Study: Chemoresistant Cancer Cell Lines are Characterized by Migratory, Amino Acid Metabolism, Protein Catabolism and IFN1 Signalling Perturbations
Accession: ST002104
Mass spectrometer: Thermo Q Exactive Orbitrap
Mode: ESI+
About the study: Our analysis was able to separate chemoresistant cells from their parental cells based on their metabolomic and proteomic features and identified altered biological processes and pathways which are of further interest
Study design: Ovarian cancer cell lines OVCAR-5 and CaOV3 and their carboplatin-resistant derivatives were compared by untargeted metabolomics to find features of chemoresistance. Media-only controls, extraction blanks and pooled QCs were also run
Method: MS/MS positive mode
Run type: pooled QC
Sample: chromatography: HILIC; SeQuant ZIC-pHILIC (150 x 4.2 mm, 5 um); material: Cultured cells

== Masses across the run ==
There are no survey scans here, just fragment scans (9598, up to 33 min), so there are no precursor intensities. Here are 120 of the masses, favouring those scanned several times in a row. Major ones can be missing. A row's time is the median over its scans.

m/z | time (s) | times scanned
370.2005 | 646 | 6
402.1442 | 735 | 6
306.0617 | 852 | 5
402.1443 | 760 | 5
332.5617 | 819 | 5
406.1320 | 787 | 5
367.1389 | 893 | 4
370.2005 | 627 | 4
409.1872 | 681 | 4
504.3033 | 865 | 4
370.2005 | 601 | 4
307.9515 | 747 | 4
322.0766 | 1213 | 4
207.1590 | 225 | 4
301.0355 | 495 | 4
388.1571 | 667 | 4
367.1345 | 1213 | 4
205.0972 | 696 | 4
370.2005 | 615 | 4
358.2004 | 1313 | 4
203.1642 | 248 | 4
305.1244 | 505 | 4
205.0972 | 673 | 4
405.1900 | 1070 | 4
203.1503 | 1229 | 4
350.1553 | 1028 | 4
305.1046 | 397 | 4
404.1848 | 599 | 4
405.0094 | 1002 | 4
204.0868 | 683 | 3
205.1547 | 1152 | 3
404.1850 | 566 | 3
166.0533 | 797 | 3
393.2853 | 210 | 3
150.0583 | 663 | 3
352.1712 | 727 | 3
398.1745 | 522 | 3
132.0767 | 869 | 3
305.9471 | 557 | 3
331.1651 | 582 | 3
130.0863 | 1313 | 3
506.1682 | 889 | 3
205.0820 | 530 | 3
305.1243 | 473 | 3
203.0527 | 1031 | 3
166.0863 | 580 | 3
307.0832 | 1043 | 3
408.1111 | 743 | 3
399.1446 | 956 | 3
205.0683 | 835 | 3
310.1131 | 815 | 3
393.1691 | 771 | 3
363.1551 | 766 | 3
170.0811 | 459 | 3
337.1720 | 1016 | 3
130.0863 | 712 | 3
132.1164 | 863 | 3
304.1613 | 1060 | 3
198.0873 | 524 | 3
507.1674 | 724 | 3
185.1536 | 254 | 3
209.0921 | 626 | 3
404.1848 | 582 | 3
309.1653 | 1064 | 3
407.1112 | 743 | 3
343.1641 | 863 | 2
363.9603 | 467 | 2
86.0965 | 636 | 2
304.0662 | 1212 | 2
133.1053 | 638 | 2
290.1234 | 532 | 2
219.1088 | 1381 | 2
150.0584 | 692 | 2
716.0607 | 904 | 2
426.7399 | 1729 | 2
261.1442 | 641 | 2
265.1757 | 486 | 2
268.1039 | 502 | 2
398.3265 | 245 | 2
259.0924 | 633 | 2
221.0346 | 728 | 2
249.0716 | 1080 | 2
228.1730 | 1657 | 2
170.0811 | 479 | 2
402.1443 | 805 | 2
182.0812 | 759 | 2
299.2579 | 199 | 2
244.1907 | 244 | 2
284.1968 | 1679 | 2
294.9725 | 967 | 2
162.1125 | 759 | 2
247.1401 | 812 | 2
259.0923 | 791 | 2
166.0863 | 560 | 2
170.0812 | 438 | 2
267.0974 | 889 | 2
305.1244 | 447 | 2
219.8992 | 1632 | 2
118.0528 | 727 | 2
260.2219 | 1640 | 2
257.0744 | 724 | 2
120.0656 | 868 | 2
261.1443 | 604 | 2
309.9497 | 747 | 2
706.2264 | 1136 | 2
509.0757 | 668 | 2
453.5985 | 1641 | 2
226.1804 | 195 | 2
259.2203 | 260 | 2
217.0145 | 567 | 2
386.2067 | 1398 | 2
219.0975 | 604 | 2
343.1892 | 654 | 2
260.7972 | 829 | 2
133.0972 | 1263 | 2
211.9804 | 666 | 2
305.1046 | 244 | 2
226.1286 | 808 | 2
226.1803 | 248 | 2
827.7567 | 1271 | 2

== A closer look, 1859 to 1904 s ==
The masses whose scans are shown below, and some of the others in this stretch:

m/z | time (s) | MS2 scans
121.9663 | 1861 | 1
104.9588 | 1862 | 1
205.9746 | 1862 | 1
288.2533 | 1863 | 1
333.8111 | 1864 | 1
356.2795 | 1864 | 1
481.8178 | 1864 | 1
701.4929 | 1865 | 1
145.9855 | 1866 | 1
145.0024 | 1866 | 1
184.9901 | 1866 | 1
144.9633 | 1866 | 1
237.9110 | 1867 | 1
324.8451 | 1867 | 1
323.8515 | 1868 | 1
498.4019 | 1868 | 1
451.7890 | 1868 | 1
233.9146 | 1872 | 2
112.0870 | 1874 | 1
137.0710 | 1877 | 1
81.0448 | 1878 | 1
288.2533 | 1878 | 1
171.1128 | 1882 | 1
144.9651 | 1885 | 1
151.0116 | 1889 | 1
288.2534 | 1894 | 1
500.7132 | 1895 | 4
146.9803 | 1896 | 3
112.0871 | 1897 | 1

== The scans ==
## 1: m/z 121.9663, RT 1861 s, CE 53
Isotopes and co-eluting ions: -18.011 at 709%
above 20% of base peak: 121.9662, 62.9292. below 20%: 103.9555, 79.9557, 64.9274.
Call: Likely inorganic or metal-containing ion. Estimated probability 0.80.

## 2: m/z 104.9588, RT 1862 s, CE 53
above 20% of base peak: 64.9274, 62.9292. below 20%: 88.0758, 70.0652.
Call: Likely inorganic or metal-containing ion. Estimated probability 0.80.

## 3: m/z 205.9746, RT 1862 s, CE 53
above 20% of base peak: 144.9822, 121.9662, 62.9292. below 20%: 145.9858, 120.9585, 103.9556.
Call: Likely inorganic or metal-containing ion. Estimated probability 0.65.

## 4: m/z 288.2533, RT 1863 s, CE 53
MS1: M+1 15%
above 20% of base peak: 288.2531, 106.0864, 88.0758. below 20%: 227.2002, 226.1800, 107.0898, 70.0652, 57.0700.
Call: Lauryl diethanolamide, C16H33NO3, [M+H]+, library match (level 2). SMILES CCCCCCCCCCCC(=O)N(CCO)CCO Chain isomers are possible. Compound class: Fatty Acyls.
Annotated peaks: 57.0700: C4H9+; 70.0652: C4H8N+; 88.0758: C4H10NO+; 106.0864: C4H12NO2+; 227.2002: C14H27O2+ loss of C2H7NO; 288.2531: C16H34NO3+ (precursor)

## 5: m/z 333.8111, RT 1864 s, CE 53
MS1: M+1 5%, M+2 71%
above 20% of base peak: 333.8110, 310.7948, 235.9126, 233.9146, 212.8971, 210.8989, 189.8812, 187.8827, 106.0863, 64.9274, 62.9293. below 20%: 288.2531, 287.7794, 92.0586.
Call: Likely inorganic or metal-containing ion. Estimated probability 0.80.

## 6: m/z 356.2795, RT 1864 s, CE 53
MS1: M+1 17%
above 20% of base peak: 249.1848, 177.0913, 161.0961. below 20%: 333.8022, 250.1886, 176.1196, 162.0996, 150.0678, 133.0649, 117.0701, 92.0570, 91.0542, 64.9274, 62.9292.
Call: Small ions: 117.0701 C9H9+, 91.0542 C7H7+. Tentative formulas, best first: C20H38NO4+, score 0.41.

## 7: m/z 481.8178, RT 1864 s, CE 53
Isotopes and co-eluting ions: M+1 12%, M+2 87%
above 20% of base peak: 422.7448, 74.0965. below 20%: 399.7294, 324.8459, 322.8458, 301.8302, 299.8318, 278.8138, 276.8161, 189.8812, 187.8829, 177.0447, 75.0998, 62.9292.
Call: Likely inorganic or metal-containing ion. Estimated probability 0.80.

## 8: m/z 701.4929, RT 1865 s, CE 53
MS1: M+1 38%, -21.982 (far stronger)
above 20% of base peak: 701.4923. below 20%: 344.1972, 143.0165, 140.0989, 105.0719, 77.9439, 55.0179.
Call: Tentative composition C36H66N6NaO6+. Another ion of the same compound would help confirm this.

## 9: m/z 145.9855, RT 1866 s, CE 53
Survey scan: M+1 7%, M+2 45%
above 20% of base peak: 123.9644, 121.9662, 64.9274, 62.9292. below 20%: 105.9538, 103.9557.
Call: Likely inorganic or metal-containing ion. Estimated probability 0.80.

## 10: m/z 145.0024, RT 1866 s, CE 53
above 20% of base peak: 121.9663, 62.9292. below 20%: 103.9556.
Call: Likely inorganic or metal-containing ion. Estimated probability 0.80. The spectrum may be mixed.

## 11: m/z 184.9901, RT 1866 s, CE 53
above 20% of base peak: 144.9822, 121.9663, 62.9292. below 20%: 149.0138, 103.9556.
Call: Likely inorganic or metal-containing ion. Estimated probability 0.80.

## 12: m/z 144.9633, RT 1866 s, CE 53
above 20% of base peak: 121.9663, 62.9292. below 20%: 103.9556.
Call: Likely inorganic or metal-containing ion. Estimated probability 0.80. The spectrum may be mixed.

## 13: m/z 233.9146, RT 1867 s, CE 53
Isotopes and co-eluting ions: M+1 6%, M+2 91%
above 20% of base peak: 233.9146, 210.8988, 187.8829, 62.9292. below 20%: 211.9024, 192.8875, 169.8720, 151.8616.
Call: Likely inorganic or metal-containing ion. Estimated probability 0.80.

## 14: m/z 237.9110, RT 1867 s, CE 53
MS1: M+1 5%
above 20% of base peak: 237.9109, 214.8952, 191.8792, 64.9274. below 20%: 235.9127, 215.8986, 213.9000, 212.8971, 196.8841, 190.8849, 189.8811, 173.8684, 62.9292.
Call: Likely inorganic or metal-containing ion. Estimated probability 0.80.

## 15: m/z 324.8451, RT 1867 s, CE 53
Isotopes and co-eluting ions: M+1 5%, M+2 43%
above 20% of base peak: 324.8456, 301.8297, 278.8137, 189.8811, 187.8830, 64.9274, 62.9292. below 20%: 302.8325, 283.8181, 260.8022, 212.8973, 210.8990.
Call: Likely inorganic or metal-containing ion. Estimated probability 0.80.

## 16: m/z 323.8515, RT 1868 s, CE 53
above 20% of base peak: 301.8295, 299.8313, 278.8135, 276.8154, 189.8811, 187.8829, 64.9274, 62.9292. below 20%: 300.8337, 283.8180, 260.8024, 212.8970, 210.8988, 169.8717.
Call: Likely inorganic or metal-containing ion. Estimated probability 0.80.

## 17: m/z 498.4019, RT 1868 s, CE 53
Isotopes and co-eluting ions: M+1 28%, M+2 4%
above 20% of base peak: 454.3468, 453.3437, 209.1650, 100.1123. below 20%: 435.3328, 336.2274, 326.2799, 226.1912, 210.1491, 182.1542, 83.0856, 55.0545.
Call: Losses from the precursor: C2H7N to 453.3437. Small ions: 100.1123 C6H14N+, 55.0545 C4H7+.

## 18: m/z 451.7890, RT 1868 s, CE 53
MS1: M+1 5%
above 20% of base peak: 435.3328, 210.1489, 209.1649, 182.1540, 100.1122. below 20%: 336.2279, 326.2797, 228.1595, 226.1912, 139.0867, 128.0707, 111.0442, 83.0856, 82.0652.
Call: Small ions: 139.0867 C7H11N2O+, 128.0707 C6H10NO2+, 111.0442 C6H7O2+, 100.1122 C6H14N+, 83.0856 C6H11+, 82.0652 C5H8N+.

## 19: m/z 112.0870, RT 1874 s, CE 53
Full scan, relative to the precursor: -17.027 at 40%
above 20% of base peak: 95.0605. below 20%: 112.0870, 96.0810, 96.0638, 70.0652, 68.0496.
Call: Ion formula C5H10N3+; adduct and structure open. Estimated probability 1.00.
Annotated peaks: 68.0496: C4H6N+ loss of CH4N2; 70.0652: C4H8N+ loss of CH2N2; 95.0605: C5H7N2+ loss of NH3; 112.0870: C5H10N3+ (precursor)

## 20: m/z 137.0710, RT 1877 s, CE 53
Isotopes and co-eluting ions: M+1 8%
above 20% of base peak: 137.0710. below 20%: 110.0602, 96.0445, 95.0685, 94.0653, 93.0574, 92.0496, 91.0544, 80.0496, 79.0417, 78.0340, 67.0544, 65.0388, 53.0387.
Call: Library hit: 1-Methylnicotinamide; C7H9N2O; [M]+; C[n+]1cccc(C(N)=O)c1.
Annotated peaks: 53.0387: C4H5+ loss of C3H4N2O; 65.0388: C5H5+ loss of C2H4N2O; 67.0544: C5H7+ loss of C2H2N2O; 78.0340: C5H4N+ loss of C2H5NO; 80.0496: C5H6N+ loss of C2H3NO; 92.0496: C6H6N+ loss of CH3NO; 93.0574: C6H7N+•; 94.0653: C6H8N+ loss of HNCO; 96.0445: C5H6NO+ loss of C2H3N; 110.0602: C6H8NO+ loss of HCN; 137.0710: C7H9N2O+ (precursor)

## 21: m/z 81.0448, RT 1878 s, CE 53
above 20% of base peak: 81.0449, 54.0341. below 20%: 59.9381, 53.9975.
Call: Ion formula C4H5N2+; adduct and structure open. Estimated probability 0.99.
Annotated peaks: 54.0341: C3H4N+ loss of HCN; 81.0449: C4H5N2+ (precursor)
Structure candidates for C4H4N2 [M+H]+, most likely first: Pyrimidine, c1cncnc1 0.11; Pyrazine, c1cnccn1 0.06; something else 0.83

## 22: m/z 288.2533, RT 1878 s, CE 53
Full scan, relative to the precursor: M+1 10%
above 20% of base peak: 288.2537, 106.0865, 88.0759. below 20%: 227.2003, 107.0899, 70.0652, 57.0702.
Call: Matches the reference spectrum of Lauryl diethanolamide. Formula C16H33NO3, ion [M+H]+, structure CCCCCCCCCCCC(=O)N(CCO)CCO. Chain isomers are possible.
Annotated peaks: 57.0702: C4H9+; 70.0652: C4H8N+; 88.0759: C4H10NO+; 106.0865: C4H12NO2+; 227.2003: C14H27O2+ loss of C2H7NO; 288.2537: C16H34NO3+ (precursor)

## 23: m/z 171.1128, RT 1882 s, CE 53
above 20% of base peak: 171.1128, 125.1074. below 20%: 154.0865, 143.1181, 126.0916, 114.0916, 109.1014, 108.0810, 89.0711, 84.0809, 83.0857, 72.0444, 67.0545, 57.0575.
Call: Ion formula C8H15N2O2+; adduct and structure open. Estimated probability 0.99. Class: Carboxylic acids and derivatives.
Annotated peaks: 67.0545: C5H7+; 72.0444: C3H6NO+ loss of C5H9NO; 83.0857: C6H11+ loss of C2H4N2O2; 84.0809: C5H10N+ loss of C3H5NO2; 89.0711: C3H9N2O+ loss of C5H6O; 108.0810: C7H10N+ loss of CH5NO2; 114.0916: C6H12NO+ loss of C2H3NO; 125.1074: C7H13N2+ loss of CH2O2; 126.0916: C7H12NO+ loss of CH3NO; 143.1181: C7H15N2O+ loss of CO; 154.0865: C8H12NO2+ loss of NH3; 171.1128: C8H15N2O2+ (precursor)

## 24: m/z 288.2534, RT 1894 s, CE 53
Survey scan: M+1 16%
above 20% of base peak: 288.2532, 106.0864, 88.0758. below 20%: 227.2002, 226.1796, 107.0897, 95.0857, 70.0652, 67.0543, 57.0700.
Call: [M+H]+, C16H33NO3, CCCCCCCCCCCC(=O)N(CCO)CCO, Lauryl diethanolamide [level 2] Chain isomers are possible. Belongs to Lipids and lipid-like molecules > Fatty Acyls.
Annotated peaks: 57.0700: C4H9+; 67.0543: C5H7+; 70.0652: C4H8N+; 88.0758: C4H10NO+; 95.0857: C7H11+; 106.0864: C4H12NO2+; 227.2002: C14H27O2+ loss of C2H7NO; 288.2532: C16H34NO3+ (precursor)

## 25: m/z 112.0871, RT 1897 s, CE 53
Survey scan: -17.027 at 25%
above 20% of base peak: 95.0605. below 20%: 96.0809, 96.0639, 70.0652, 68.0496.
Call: Ion formula C5H10N3+; adduct and structure open. Estimated probability 1.00.
Annotated peaks: 68.0496: C4H6N+ loss of CH4N2; 70.0652: C4H8N+ loss of CH2N2; 95.0605: C5H7N2+ loss of NH3

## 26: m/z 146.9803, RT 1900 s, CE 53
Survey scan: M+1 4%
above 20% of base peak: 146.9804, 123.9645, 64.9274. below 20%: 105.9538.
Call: Likely inorganic or metal-containing ion. Estimated probability 0.80.

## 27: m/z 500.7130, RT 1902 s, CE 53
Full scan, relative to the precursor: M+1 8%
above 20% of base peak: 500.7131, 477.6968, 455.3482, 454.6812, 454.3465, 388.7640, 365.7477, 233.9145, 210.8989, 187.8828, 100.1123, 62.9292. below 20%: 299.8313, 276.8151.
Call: Likely inorganic or metal-containing ion. Estimated probability 0.80.

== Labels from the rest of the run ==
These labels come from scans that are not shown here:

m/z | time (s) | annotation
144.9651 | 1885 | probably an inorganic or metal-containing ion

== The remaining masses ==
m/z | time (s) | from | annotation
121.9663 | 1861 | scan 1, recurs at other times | probably an inorganic or metal-containing ion (perhaps background, or a peak's tail)
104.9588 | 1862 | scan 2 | probably an inorganic or metal-containing ion
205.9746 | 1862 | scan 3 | probably an inorganic or metal-containing ion
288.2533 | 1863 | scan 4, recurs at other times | putatively Lauryl diethanolamide or an isomer, C16H33NO3 [M+H]+, usually a lab contaminant (perhaps background, or a peak's tail)
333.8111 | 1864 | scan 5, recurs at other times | probably an inorganic or metal-containing ion (perhaps background, or a peak's tail)
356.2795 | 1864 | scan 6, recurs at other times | unknown (perhaps background, or a peak's tail)
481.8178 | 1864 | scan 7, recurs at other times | probably an inorganic or metal-containing ion (perhaps background, or a peak's tail)
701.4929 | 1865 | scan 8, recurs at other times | tentatively C36H66N6NaO6+ (perhaps background, or a peak's tail)
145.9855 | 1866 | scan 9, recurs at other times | probably an inorganic or metal-containing ion (perhaps background, or a peak's tail)
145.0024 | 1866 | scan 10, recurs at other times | probably an inorganic or metal-containing ion (perhaps background, or a peak's tail)
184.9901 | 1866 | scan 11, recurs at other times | probably an inorganic or metal-containing ion (perhaps background, or a peak's tail)
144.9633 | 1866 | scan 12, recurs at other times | probably an inorganic or metal-containing ion (perhaps background, or a peak's tail)
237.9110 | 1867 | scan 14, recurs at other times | probably an inorganic or metal-containing ion (perhaps background, or a peak's tail)
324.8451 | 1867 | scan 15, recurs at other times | probably an inorganic or metal-containing ion (perhaps background, or a peak's tail)
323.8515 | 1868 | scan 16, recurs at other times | probably an inorganic or metal-containing ion (perhaps background, or a peak's tail)
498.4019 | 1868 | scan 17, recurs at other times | unknown (perhaps background, or a peak's tail)
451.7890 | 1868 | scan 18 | unknown
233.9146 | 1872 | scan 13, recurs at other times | probably an inorganic or metal-containing ion (perhaps background, or a peak's tail)
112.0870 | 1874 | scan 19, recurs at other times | C5H10N3+ (perhaps background, or a peak's tail)
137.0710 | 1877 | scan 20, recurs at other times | putatively 1-Methylnicotinamide, C7H9N2O [M]+ (perhaps background, or a peak's tail)
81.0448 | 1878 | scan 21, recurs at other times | C4H5N2+ (perhaps background, or a peak's tail)
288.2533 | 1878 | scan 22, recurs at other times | putatively Lauryl diethanolamide or an isomer, C16H33NO3 [M+H]+, usually a lab contaminant (perhaps background, or a peak's tail)
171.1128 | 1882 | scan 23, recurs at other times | C8H15N2O2+ (perhaps background, or a peak's tail)
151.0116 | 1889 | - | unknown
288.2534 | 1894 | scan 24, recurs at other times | putatively Lauryl diethanolamide or an isomer, C16H33NO3 [M+H]+, usually a lab contaminant (perhaps background, or a peak's tail)
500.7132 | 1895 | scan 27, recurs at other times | probably an inorganic or metal-containing ion (perhaps background, or a peak's tail)
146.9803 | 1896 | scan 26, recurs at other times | probably an inorganic or metal-containing ion (perhaps background, or a peak's tail)
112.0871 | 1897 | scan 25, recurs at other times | C5H10N3+ (perhaps background, or a peak's tail)